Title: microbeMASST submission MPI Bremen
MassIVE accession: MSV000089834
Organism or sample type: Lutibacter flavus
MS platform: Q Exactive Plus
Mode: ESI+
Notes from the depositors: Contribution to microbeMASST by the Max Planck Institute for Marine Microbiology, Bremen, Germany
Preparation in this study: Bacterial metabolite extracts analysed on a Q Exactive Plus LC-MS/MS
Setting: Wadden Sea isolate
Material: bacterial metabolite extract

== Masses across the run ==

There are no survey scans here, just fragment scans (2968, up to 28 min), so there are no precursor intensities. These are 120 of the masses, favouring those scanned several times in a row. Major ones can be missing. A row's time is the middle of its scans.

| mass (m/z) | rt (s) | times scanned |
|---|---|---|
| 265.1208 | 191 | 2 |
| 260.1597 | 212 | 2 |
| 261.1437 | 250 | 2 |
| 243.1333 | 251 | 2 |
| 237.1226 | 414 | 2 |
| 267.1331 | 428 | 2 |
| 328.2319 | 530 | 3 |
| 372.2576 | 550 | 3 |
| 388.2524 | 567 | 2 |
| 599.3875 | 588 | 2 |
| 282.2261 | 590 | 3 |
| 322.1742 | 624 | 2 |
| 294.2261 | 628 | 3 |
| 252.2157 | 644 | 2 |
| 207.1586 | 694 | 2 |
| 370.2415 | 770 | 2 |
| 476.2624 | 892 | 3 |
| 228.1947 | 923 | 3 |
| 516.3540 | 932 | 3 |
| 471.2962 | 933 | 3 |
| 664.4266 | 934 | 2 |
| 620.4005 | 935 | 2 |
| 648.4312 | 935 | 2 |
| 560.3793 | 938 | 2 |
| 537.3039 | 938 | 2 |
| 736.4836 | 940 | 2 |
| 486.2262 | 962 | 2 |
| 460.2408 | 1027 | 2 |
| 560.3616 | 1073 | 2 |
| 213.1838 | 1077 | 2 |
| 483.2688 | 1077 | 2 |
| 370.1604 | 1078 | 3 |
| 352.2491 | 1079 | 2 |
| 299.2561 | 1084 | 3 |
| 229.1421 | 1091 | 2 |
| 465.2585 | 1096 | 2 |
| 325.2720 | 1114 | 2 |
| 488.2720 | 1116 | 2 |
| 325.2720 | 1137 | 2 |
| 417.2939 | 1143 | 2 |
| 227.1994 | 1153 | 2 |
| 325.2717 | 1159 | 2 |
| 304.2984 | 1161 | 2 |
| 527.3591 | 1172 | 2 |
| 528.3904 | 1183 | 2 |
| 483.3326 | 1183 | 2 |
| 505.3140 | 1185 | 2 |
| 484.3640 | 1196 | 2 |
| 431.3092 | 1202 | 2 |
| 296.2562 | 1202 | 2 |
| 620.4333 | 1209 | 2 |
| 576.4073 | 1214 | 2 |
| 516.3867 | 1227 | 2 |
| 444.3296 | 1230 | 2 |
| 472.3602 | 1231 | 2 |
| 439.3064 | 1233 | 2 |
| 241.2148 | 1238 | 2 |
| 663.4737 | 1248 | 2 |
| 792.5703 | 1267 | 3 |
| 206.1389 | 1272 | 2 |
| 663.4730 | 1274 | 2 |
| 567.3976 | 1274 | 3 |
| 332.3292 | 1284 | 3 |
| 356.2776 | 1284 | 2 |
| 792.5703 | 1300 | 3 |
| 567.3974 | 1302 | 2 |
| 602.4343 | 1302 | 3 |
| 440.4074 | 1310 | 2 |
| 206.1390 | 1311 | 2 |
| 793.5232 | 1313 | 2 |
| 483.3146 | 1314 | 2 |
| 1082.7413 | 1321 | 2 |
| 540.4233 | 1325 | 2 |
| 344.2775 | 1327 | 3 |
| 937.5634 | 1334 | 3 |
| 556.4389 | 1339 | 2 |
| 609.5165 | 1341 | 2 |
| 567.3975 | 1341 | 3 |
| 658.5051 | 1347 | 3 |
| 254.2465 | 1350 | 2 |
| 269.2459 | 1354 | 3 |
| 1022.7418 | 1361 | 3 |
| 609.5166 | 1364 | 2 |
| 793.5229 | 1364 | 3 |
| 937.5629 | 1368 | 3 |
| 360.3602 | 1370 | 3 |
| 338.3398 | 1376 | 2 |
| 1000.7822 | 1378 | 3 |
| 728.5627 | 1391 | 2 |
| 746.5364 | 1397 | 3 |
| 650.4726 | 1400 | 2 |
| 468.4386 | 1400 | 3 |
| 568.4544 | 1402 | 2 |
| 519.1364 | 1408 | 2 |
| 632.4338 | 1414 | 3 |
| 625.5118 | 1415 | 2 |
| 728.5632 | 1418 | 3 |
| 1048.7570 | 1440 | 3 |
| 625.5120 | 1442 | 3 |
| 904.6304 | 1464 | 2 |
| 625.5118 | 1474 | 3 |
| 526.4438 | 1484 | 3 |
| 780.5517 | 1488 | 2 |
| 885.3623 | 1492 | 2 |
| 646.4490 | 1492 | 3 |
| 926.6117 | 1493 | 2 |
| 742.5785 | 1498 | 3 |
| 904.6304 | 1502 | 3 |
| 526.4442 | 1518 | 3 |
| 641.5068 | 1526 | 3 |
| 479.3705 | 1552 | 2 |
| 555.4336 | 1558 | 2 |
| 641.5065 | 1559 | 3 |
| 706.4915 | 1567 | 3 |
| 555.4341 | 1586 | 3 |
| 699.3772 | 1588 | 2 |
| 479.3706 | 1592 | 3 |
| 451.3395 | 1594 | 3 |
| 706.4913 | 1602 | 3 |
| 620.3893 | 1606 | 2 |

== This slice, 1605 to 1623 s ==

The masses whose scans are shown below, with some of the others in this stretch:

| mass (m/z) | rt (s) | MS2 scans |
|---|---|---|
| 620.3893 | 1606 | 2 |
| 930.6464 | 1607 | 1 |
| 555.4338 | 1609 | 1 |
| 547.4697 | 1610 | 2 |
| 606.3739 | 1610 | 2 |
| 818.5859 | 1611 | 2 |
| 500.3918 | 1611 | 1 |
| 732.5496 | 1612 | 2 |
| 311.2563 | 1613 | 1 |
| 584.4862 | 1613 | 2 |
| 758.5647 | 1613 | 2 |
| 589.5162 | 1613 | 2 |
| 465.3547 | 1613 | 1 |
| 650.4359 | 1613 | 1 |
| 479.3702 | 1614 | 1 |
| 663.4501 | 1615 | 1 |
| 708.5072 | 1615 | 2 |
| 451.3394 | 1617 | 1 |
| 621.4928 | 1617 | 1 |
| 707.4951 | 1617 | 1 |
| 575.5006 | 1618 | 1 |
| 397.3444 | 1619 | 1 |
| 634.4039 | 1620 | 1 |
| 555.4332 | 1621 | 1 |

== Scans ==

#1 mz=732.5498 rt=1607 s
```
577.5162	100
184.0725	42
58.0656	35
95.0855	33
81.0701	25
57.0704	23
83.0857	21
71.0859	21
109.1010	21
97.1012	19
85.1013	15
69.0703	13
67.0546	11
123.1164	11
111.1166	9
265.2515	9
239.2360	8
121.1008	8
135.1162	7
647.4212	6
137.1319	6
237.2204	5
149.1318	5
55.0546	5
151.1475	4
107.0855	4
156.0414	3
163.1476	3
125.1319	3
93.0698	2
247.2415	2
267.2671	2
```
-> Ion C40H79NO8P+, likely [M+H]+ of C40H78NO8P; structure open. (p = 0.99). Class: Glycerophospholipids.
Peaks:
- 55.0546 C4H7+
- 57.0704 C4H9+
- 58.0656 C3H8N+
- 67.0546 C5H7+
- 69.0703 C5H9+
- 71.0859 C5H11+
- 81.0701 C6H9+
- 83.0857 C6H11+
- 85.1013 C6H13+
- 95.0855 C7H11+
- 97.1012 C7H13+
- 109.1010 C8H13+
- 111.1166 C8H15+
- 121.1008 C9H13+
- 123.1164 C9H15+
- 135.1162 C10H15+
- 137.1319 C10H17+
- 149.1318 C11H17+
- 184.0725 C5H15NO4P+
- 237.2204 C16H29O+
- 239.2360 C16H31O+
- 265.2515 C18H33O+
- 577.5162 C37H69O4+
Ranked candidates for C40H78NO8P [M+H]+:
- PE-NMe(18:0/16:1(9Z)), CCCCCCC=CCCCCCCCC(=O)OC(COC(=O)CCCCCCCCCCCCCCCCC)COP(=O)(O)OCCNC 19%
- PE-NMe(16:1(9Z)/18:0), CCCCCCC=CCCCCCCCC(=O)OCC(COP(=O)(O)OCCNC)OC(=O)CCCCCCCCCCCCCCCCC 16%
- none of these 65%

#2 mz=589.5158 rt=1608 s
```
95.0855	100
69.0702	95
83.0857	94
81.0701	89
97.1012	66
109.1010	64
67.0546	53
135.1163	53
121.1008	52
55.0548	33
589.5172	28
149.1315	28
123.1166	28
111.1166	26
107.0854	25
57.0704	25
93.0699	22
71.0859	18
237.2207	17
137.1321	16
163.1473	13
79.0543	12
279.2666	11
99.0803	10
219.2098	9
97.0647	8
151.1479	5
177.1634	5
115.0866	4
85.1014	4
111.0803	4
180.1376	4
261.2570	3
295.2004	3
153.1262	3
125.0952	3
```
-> Ion formula C38H69O4+; adduct and structure open. (p = 0.99). Class: Glycerolipids.
Peaks:
- 55.0548 C4H7+
- 57.0704 C4H9+
- 67.0546 C5H7+
- 69.0702 C5H9+
- 71.0859 C5H11+
- 79.0543 C6H7+
- 81.0701 C6H9+
- 83.0857 C6H11+
- 85.1014 C6H13+
- 93.0699 C7H9+
- 95.0855 C7H11+
- 97.0647 C6H9O+
- 97.1012 C7H13+
- 99.0803 C6H11O+
- 107.0854 C8H11+
- 109.1010 C8H13+
- 111.1166 C8H15+
- 121.1008 C9H13+
- 123.1166 C9H15+
- 135.1163 C10H15+
- 137.1321 C10H17+
- 149.1315 C11H17+
- 151.1479 C11H19+
- 163.1473 C12H19+
- 177.1634 C13H21+
- 219.2098 C16H27+
- 237.2207 C16H29O+
- 589.5172 precursor

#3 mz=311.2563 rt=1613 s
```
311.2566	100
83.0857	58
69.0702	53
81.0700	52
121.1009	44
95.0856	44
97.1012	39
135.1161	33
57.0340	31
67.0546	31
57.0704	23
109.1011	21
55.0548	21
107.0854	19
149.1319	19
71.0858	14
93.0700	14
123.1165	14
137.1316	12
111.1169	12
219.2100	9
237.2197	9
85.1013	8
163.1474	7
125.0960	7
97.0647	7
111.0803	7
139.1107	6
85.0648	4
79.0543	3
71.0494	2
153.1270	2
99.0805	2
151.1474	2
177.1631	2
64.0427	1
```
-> Ion formula C19H35O3+; adduct and structure open. (p = 1.00). Class: Glycerolipids.
Peaks:
- 55.0548 C4H7+
- 57.0340 C3H5O+
- 57.0704 C4H9+
- 67.0546 C5H7+
- 69.0702 C5H9+
- 71.0494 C4H7O+
- 71.0858 C5H11+
- 79.0543 C6H7+
- 81.0700 C6H9+
- 83.0857 C6H11+
- 85.0648 C5H9O+
- 85.1013 C6H13+
- 93.0700 C7H9+
- 95.0856 C7H11+
- 97.0647 C6H9O+
- 97.1012 C7H13+
- 107.0854 C8H11+
- 109.1011 C8H13+
- 111.0803 C7H11O+
- 111.1169 C8H15+
- 121.1009 C9H13+
- 123.1165 C9H15+
- 125.0960 C8H13O+
- 135.1161 C10H15+
- 137.1316 C10H17+
- 139.1107 C9H15O+
- 149.1319 C11H17+
- 153.1270 C10H17O+
- 163.1474 C12H19+
- 219.2100 C16H27+
- 311.2566 precursor

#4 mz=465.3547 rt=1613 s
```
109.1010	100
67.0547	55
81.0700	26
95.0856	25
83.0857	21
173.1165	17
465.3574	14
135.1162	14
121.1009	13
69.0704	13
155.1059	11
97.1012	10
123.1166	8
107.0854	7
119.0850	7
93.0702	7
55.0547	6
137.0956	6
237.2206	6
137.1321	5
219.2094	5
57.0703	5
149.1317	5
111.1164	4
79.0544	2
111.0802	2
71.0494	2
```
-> Ion formula probably C28H49O5+. Possibly formed in the source. (p = 0.87).
Peaks:
- 55.0547 C4H7+
- 57.0703 C4H9+
- 67.0547 C5H7+
- 69.0704 C5H9+
- 81.0700 C6H9+
- 83.0857 C6H11+
- 93.0702 C7H9+
- 95.0856 C7H11+
- 97.1012 C7H13+
- 107.0854 C8H11+
- 109.1010 C8H13+
- 111.1164 C8H15+
- 119.0850 C9H11+
- 121.1009 C9H13+
- 123.1166 C9H15+
- 135.1162 C10H15+
- 137.0956 C9H13O+
- 137.1321 C10H17+
- 149.1317 C11H17+
- 155.1059 C9H15O2+
- 173.1165 C9H17O3+
- 219.2094 C16H27+
- 237.2206 C16H29O+
- 465.3574 precursor

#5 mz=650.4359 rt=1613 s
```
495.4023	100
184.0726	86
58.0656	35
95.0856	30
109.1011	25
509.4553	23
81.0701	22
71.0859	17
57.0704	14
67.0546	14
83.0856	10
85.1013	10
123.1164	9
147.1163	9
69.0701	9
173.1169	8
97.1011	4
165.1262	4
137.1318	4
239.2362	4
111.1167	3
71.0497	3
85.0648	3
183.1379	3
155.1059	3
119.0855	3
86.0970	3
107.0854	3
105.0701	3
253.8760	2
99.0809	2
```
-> [M+H]+ of C33H64NO9P; a weak lead is CCCCCCCCCCCCCCCC(=O)OC(COC(=O)CCCCC)COP(=O)(O)OCCNC(=O)CCCCC or something close to it. (p = 0.51). Class: Glycerophospholipids.
Peaks:
- 57.0704 C4H9+
- 58.0656 C3H8N+
- 67.0546 C5H7+
- 69.0701 C5H9+
- 71.0859 C5H11+
- 81.0701 C6H9+
- 83.0856 C6H11+
- 85.1013 C6H13+
- 95.0856 C7H11+
- 97.1011 C7H13+
- 109.1011 C8H13+
- 123.1164 C9H15+
- 147.1163 C11H15+
- 165.1262 C11H17O+
- 173.1169 C9H17O3+
- 184.0726 C5H15NO4P+
- 495.4023 C30H55O5+
- 509.4553 C32H61O4+

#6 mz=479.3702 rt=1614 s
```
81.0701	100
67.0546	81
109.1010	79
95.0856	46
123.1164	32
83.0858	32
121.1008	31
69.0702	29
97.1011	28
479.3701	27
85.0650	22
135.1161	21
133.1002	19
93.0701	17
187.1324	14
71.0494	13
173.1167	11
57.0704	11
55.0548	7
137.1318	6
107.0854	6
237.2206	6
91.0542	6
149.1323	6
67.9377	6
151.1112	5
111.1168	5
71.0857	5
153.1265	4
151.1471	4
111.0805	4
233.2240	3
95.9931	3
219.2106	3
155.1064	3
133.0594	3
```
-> Ion formula C29H51O5+; adduct and structure open. (p = 0.97).
Peaks:
- 55.0548 C4H7+
- 57.0704 C4H9+
- 67.0546 C5H7+
- 69.0702 C5H9+
- 71.0494 C4H7O+
- 71.0857 C5H11+
- 81.0701 C6H9+
- 83.0858 C6H11+
- 85.0650 C5H9O+
- 91.0542 C7H7+
- 93.0701 C7H9+
- 95.0856 C7H11+
- 97.1011 C7H13+
- 107.0854 C8H11+
- 109.1010 C8H13+
- 111.1168 C8H15+
- 121.1008 C9H13+
- 123.1164 C9H15+
- 133.1002 C10H13+
- 135.1161 C10H15+
- 137.1318 C10H17+
- 149.1323 C11H17+
- 151.1112 C10H15O+
- 153.1265 C10H17O+
- 173.1167 C9H17O3+
- 187.1324 C10H19O3+
- 237.2206 C16H29O+
- 479.3701 precursor

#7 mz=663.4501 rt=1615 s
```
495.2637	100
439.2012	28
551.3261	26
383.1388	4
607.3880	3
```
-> [M+H]+, C42H63O4P, C(C)(C)(C)c1cc(C(C)(C)C)ccc1OP(=O)(Oc1ccc(C(C)(C)C)cc1C(C)(C)C)Oc1ccc(C(C)(C)C)cc1C(C)(C)C, Tris(2,4-di-tert-butylphenyl)phosphate [level 2]. Class: Organic phosphoric acids and derivatives.
Peaks:
- 383.1388 C22H24O4P+
- 439.2012 C26H32O4P+
- 495.2637 C30H40O4P+
- 551.3261 C34H48O4P+
- 607.3880 C38H56O4P+

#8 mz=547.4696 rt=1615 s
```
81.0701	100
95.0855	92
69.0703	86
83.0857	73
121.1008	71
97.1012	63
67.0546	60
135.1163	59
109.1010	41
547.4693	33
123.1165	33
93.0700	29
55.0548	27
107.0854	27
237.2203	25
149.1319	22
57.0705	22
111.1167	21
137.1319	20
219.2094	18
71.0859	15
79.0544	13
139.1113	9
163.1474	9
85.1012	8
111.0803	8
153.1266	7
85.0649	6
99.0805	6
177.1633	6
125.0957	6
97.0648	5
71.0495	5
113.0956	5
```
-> Ion formula C35H63O4+; adduct and structure open. (p = 0.99). Class: Glycerolipids.
Peaks:
- 55.0548 C4H7+
- 57.0705 C4H9+
- 67.0546 C5H7+
- 69.0703 C5H9+
- 71.0495 C4H7O+
- 71.0859 C5H11+
- 79.0544 C6H7+
- 81.0701 C6H9+
- 83.0857 C6H11+
- 85.0649 C5H9O+
- 85.1012 C6H13+
- 93.0700 C7H9+
- 95.0855 C7H11+
- 97.0648 C6H9O+
- 97.1012 C7H13+
- 99.0805 C6H11O+
- 107.0854 C8H11+
- 109.1010 C8H13+
- 111.0803 C7H11O+
- 111.1167 C8H15+
- 113.0956 C7H13O+
- 121.1008 C9H13+
- 123.1165 C9H15+
- 125.0957 C8H13O+
- 135.1163 C10H15+
- 137.1319 C10H17+
- 139.1113 C9H15O+
- 149.1319 C11H17+
- 153.1266 C10H17O+
- 163.1474 C12H19+
- 177.1633 C13H21+
- 219.2094 C16H27+
- 237.2203 C16H29O+
- 547.4693 precursor

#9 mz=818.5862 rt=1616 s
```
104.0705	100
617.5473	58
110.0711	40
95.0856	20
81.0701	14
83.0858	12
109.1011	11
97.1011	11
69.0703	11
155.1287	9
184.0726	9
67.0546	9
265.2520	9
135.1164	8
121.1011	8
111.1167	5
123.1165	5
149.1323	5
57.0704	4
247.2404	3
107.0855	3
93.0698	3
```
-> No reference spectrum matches. Formula: undetermined. Low-mass fragments fit 155.1287 C7H15N4+, 135.1164 C10H15+, 121.1011 C9H13+, 111.1167 C8H15+, 110.0711 C5H8N3+, 109.1011 C8H13+, 104.0705 C4H10NO2+, 97.1011 C7H13+, 95.0856 C7H11+, 83.0858 C6H11+, 81.0701 C6H9+, 69.0703 C5H9+, 67.0546 C5H7+. Often a marker: 110.0711 (histidine immonium); isomers are possible.

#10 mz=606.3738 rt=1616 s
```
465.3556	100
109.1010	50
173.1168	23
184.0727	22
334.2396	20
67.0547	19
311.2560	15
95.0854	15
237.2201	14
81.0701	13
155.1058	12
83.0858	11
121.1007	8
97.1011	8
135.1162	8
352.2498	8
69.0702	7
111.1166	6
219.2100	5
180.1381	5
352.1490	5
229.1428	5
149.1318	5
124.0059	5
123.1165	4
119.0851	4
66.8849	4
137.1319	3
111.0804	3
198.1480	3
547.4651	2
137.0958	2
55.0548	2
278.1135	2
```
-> Ion formula C30H57NO9P+; adduct and structure open. (p = 0.97). Class: Glycerophospholipids.
Peaks:
- 67.0547 C5H7+
- 69.0702 C5H9+
- 81.0701 C6H9+
- 83.0858 C6H11+
- 95.0854 C7H11+
- 97.1011 C7H13+
- 109.1010 C8H13+
- 111.1166 C8H15+
- 121.1007 C9H13+
- 123.1165 C9H15+
- 135.1162 C10H15+
- 149.1318 C11H17+
- 155.1058 C9H15O2+
- 173.1168 C9H17O3+
- 180.1381 C11H18NO+
- 184.0727 C5H15NO4P+
- 219.2100 C16H27+
- 229.1428 C12H21O4+
- 237.2201 C16H29O+
- 465.3556 C28H49O5+

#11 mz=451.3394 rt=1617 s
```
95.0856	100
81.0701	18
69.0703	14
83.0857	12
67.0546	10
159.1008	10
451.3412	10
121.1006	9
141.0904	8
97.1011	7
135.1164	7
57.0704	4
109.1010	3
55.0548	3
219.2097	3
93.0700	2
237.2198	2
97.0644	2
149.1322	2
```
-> Ion formula C27H47O5+; adduct and structure open. (p = 0.96).
Peaks:
- 57.0704 C4H9+
- 67.0546 C5H7+
- 69.0703 C5H9+
- 81.0701 C6H9+
- 83.0857 C6H11+
- 95.0856 C7H11+
- 97.1011 C7H13+
- 121.1006 C9H13+
- 135.1164 C10H15+
- 141.0904 C8H13O2+
- 159.1008 C8H15O3+
- 451.3412 precursor

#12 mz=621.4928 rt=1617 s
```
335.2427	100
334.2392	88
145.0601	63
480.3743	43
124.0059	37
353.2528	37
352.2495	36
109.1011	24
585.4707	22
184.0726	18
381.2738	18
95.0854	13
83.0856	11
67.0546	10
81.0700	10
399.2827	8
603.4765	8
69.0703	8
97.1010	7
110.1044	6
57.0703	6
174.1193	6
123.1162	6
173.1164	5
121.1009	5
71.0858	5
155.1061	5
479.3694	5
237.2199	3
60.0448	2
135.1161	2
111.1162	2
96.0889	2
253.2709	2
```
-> Ion formula probably C34H70NO6S+. The selected precursor is its M+1 isotope peak. (p = 0.59)

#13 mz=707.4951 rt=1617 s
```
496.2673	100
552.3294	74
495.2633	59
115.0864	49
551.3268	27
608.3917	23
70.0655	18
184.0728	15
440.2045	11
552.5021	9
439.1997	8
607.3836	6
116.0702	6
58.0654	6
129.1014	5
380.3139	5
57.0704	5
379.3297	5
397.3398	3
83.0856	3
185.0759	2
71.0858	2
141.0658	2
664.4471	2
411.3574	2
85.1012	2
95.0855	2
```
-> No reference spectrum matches. Formula: undetermined. Low-mass fragments fit 116.0702 C5H10NO2+, 115.0864 C5H11N2O+, 70.0655 C4H8N+, 58.0654 C3H8N+, 57.0704 C4H9+. Often a marker: 70.0655 (proline immonium); isomers are possible.

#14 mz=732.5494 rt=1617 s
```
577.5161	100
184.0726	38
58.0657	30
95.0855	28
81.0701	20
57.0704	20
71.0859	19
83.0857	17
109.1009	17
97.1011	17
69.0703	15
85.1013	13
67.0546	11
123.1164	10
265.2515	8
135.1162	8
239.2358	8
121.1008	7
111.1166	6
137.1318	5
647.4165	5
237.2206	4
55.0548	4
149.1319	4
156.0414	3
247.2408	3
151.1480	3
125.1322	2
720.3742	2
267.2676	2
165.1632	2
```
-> Ion C40H79NO8P+, likely [M+H]+ of C40H78NO8P; structure open. (p = 0.99). Class: Glycerophospholipids.
Peaks:
- 55.0548 C4H7+
- 57.0704 C4H9+
- 58.0657 C3H8N+
- 67.0546 C5H7+
- 69.0703 C5H9+
- 71.0859 C5H11+
- 81.0701 C6H9+
- 83.0857 C6H11+
- 85.1013 C6H13+
- 95.0855 C7H11+
- 97.1011 C7H13+
- 109.1009 C8H13+
- 111.1166 C8H15+
- 121.1008 C9H13+
- 123.1164 C9H15+
- 135.1162 C10H15+
- 137.1318 C10H17+
- 149.1319 C11H17+
- 184.0726 C5H15NO4P+
- 237.2206 C16H29O+
- 239.2358 C16H31O+
- 265.2515 C18H33O+
- 577.5161 C37H69O4+
Ranked candidates for C40H78NO8P [M+H]+:
- PE-NMe(18:0/16:1(9Z)), CCCCCCC=CCCCCCCCC(=O)OC(COC(=O)CCCCCCCCCCCCCCCCC)COP(=O)(O)OCCNC 19%
- PE-NMe(16:1(9Z)/18:0), CCCCCCC=CCCCCCCCC(=O)OCC(COP(=O)(O)OCCNC)OC(=O)CCCCCCCCCCCCCCCCC 16%
- none of these 65%

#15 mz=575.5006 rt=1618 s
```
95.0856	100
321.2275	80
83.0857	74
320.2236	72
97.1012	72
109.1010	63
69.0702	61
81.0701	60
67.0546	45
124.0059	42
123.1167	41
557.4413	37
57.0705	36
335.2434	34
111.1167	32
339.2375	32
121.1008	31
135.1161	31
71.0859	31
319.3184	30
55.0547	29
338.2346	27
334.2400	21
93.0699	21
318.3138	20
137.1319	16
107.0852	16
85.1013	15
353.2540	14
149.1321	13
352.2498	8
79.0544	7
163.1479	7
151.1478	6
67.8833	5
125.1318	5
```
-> Ion formula probably C37H67O4+. (p = 0.83).
Peaks:
- 55.0547 C4H7+
- 57.0705 C4H9+
- 67.0546 C5H7+
- 69.0702 C5H9+
- 71.0859 C5H11+
- 79.0544 C6H7+
- 81.0701 C6H9+
- 83.0857 C6H11+
- 85.1013 C6H13+
- 93.0699 C7H9+
- 95.0856 C7H11+
- 97.1012 C7H13+
- 107.0852 C8H11+
- 109.1010 C8H13+
- 111.1167 C8H15+
- 121.1008 C9H13+
- 123.1167 C9H15+
- 125.1318 C9H17+
- 135.1161 C10H15+
- 137.1319 C10H17+
- 149.1321 C11H17+
- 151.1478 C11H19+
- 163.1479 C12H19+

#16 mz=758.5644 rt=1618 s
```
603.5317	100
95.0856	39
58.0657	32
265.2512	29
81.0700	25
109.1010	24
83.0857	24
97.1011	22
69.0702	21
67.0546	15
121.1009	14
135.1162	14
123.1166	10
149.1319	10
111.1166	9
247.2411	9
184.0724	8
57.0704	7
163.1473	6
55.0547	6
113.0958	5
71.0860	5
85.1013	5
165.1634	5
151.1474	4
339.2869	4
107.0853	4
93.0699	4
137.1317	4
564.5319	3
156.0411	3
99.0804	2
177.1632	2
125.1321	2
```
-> Ion C42H81NO8P+, likely [M+H]+ of C42H80NO8P; structure open. (p = 0.98). Class: Glycerophospholipids.
Peaks:
- 55.0547 C4H7+
- 57.0704 C4H9+
- 58.0657 C3H8N+
- 67.0546 C5H7+
- 69.0702 C5H9+
- 71.0860 C5H11+
- 81.0700 C6H9+
- 83.0857 C6H11+
- 85.1013 C6H13+
- 95.0856 C7H11+
- 97.1011 C7H13+
- 109.1010 C8H13+
- 111.1166 C8H15+
- 113.0958 C7H13O+
- 121.1009 C9H13+
- 123.1166 C9H15+
- 135.1162 C10H15+
- 149.1319 C11H17+
- 151.1474 C11H19+
- 163.1473 C12H19+
- 165.1634 C12H21+
- 184.0724 C5H15NO4P+
- 247.2411 C18H31+
- 265.2512 C18H33O+
- 603.5317 C39H71O4+

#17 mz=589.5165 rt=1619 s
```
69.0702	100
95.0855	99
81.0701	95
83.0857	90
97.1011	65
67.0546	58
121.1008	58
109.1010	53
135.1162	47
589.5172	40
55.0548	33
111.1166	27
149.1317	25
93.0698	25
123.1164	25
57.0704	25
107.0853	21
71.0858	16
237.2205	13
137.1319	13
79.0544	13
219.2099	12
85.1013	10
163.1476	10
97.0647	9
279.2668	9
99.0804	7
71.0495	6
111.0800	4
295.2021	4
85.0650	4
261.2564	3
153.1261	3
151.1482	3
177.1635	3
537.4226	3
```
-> Ion C38H69O4+, likely [M+H-H2O]+ of C38H70O5; structure open. (p = 0.88). Class: Glycerolipids.
Peaks:
- 55.0548 C4H7+
- 57.0704 C4H9+
- 67.0546 C5H7+
- 69.0702 C5H9+
- 71.0495 C4H7O+
- 71.0858 C5H11+
- 79.0544 C6H7+
- 81.0701 C6H9+
- 83.0857 C6H11+
- 85.1013 C6H13+
- 93.0698 C7H9+
- 95.0855 C7H11+
- 97.0647 C6H9O+
- 97.1011 C7H13+
- 99.0804 C6H11O+
- 107.0853 C8H11+
- 109.1010 C8H13+
- 111.1166 C8H15+
- 121.1008 C9H13+
- 123.1164 C9H15+
- 135.1162 C10H15+
- 137.1319 C10H17+
- 149.1317 C11H17+
- 163.1476 C12H19+
- 219.2099 C16H27+
- 237.2205 C16H29O+
- 279.2668 C19H35O+
- 589.5172 precursor

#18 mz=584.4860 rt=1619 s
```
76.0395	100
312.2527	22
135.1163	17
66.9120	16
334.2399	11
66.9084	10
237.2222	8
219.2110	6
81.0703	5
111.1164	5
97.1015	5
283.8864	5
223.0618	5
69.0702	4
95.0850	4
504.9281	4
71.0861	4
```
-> Ion C34H66NO6+, likely [M+H]+ of C34H65NO6; structure open. (p = 0.77).
Peaks:
- 69.0702 C5H9+
- 76.0395 C2H6NO2+
- 81.0703 C6H9+
- 95.0850 C7H11+
- 97.1015 C7H13+
- 111.1164 C8H15+
- 135.1163 C10H15+
- 219.2110 C16H27+
- 312.2527 C18H34NO3+
Ranked candidates for C34H65NO6 [M+H]+:
- CC(C)CCCCCCCCCCC(O)CC(=O)OC(CCCCCCCCCCC(C)C)CC(=O)NCC(=O)O (in silico) 12%
- CCCCCCCCCCCCCC(O)CC(=O)OC(CCCCCCCCCCCCC)CC(=O)NCC(=O)O (in silico) 6%
- none of these 82%

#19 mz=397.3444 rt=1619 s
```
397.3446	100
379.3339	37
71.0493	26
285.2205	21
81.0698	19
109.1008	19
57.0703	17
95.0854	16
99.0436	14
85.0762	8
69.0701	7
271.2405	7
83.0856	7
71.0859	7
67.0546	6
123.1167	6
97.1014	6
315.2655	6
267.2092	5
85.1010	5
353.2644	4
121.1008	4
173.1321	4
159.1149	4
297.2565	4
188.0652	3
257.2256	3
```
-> Ion formula C28H45O+; adduct and structure open. (p = 1.00). Class: Steroids and steroid derivatives.
Peaks:
- 57.0703 C4H9+
- 67.0546 C5H7+
- 69.0701 C5H9+
- 71.0493 C4H7O+
- 71.0859 C5H11+
- 81.0698 C6H9+
- 83.0856 C6H11+
- 85.1010 C6H13+
- 95.0854 C7H11+
- 97.1014 C7H13+
- 109.1008 C8H13+
- 121.1008 C9H13+
- 123.1167 C9H15+
- 173.1321 C13H17+
- 257.2256 C19H29+
- 271.2405 C20H31+
- 285.2205 C20H29O+
- 297.2565 C22H33+
- 379.3339 C28H43+
- 397.3446 precursor

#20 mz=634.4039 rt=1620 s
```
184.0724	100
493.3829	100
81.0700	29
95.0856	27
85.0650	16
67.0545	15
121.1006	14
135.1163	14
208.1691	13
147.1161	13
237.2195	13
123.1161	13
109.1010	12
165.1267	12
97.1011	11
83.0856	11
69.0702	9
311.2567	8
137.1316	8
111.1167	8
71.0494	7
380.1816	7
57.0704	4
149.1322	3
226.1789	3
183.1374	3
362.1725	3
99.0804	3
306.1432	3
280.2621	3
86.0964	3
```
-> Ion formula C32H61NO9P+; adduct and structure open. (p = 0.96). Class: Glycerophospholipids.
Peaks:
- 67.0545 C5H7+
- 69.0702 C5H9+
- 71.0494 C4H7O+
- 81.0700 C6H9+
- 83.0856 C6H11+
- 85.0650 C5H9O+
- 95.0856 C7H11+
- 97.1011 C7H13+
- 109.1010 C8H13+
- 111.1167 C8H15+
- 121.1006 C9H13+
- 123.1161 C9H15+
- 135.1163 C10H15+
- 137.1316 C10H17+
- 147.1161 C11H15+
- 165.1267 C11H17O+
- 184.0724 C5H15NO4P+
- 208.1691 C13H22NO+
- 311.2567 C19H35O3+
- 380.1816 C16H31NO7P+

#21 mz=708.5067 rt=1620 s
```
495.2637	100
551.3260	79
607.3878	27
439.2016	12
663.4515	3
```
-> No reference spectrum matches. Candidate ion formulas, none certain: C46H66N3O3+ 0.28.

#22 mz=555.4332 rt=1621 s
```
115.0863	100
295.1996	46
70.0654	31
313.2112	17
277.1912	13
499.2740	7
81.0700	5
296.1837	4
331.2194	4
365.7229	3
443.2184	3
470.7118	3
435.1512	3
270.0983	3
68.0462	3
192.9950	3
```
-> Ion C31H59N2O6+, likely [M+H]+ of C31H58N2O6; structure open. (p = 0.97). Class: Carboxylic acids and derivatives.
Peaks:
- 70.0654 C4H8N+
- 81.0700 C6H9+
- 115.0863 C5H11N2O+
- 277.1912 C16H25N2O2+
- 313.2112 C16H29N2O4+

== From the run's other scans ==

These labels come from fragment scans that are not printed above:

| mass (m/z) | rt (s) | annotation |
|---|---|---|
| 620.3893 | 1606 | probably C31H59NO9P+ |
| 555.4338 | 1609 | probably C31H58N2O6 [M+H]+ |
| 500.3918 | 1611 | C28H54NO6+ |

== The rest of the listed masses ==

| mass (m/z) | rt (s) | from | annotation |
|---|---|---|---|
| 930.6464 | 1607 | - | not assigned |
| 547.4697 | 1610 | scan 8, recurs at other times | C35H63O4+ (perhaps background, or a peak's tail) |
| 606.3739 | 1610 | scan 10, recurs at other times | C30H57NO9P+ (perhaps background, or a peak's tail) |
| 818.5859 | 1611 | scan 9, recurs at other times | not assigned (perhaps background, or a peak's tail) |
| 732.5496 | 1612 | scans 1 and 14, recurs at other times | probably C40H78NO8P [M+H]+ (perhaps background, or a peak's tail) |
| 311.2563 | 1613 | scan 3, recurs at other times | C19H35O3+ (perhaps background, or a peak's tail) |
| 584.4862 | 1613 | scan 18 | probably C34H65NO6 [M+H]+ |
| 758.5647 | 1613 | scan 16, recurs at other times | probably C42H80NO8P [M+H]+ (perhaps background, or a peak's tail) |
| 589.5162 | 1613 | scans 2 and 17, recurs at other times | probably C38H70O5 [M+H-H2O]+ (perhaps background, or a peak's tail) |
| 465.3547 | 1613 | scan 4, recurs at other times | tentatively C28H49O5+ (perhaps background, or a peak's tail) |
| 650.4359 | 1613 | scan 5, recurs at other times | tentatively CCCCCCCCCCCCCCCC(=O)OC(COC(=O)CCCCC)COP(=O)(O)OCCNC(=O)CCCCC or an isomer, C33H64NO9P [M+H]+ (perhaps background, or a peak's tail) |
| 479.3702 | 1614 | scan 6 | C29H51O5+ |
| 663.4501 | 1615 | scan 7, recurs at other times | putatively Tris(2,4-di-tert-butylphenyl)phosphate, C42H63O4P [M+H]+, usually a lab contaminant (perhaps background, or a peak's tail) |
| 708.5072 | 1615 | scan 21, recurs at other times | not assigned (perhaps background, or a peak's tail) |
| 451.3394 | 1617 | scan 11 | C27H47O5+ |
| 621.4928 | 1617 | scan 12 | perhaps an isotope peak of C34H70NO6S+ |
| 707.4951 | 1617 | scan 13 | not assigned |
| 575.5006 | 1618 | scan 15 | tentatively C37H67O4+ |
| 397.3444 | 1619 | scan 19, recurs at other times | C28H45O+ (perhaps background, or a peak's tail) |
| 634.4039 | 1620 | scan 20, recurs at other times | C32H61NO9P+ (perhaps background, or a peak's tail) |
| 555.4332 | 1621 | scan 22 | probably C31H58N2O6 [M+H]+ |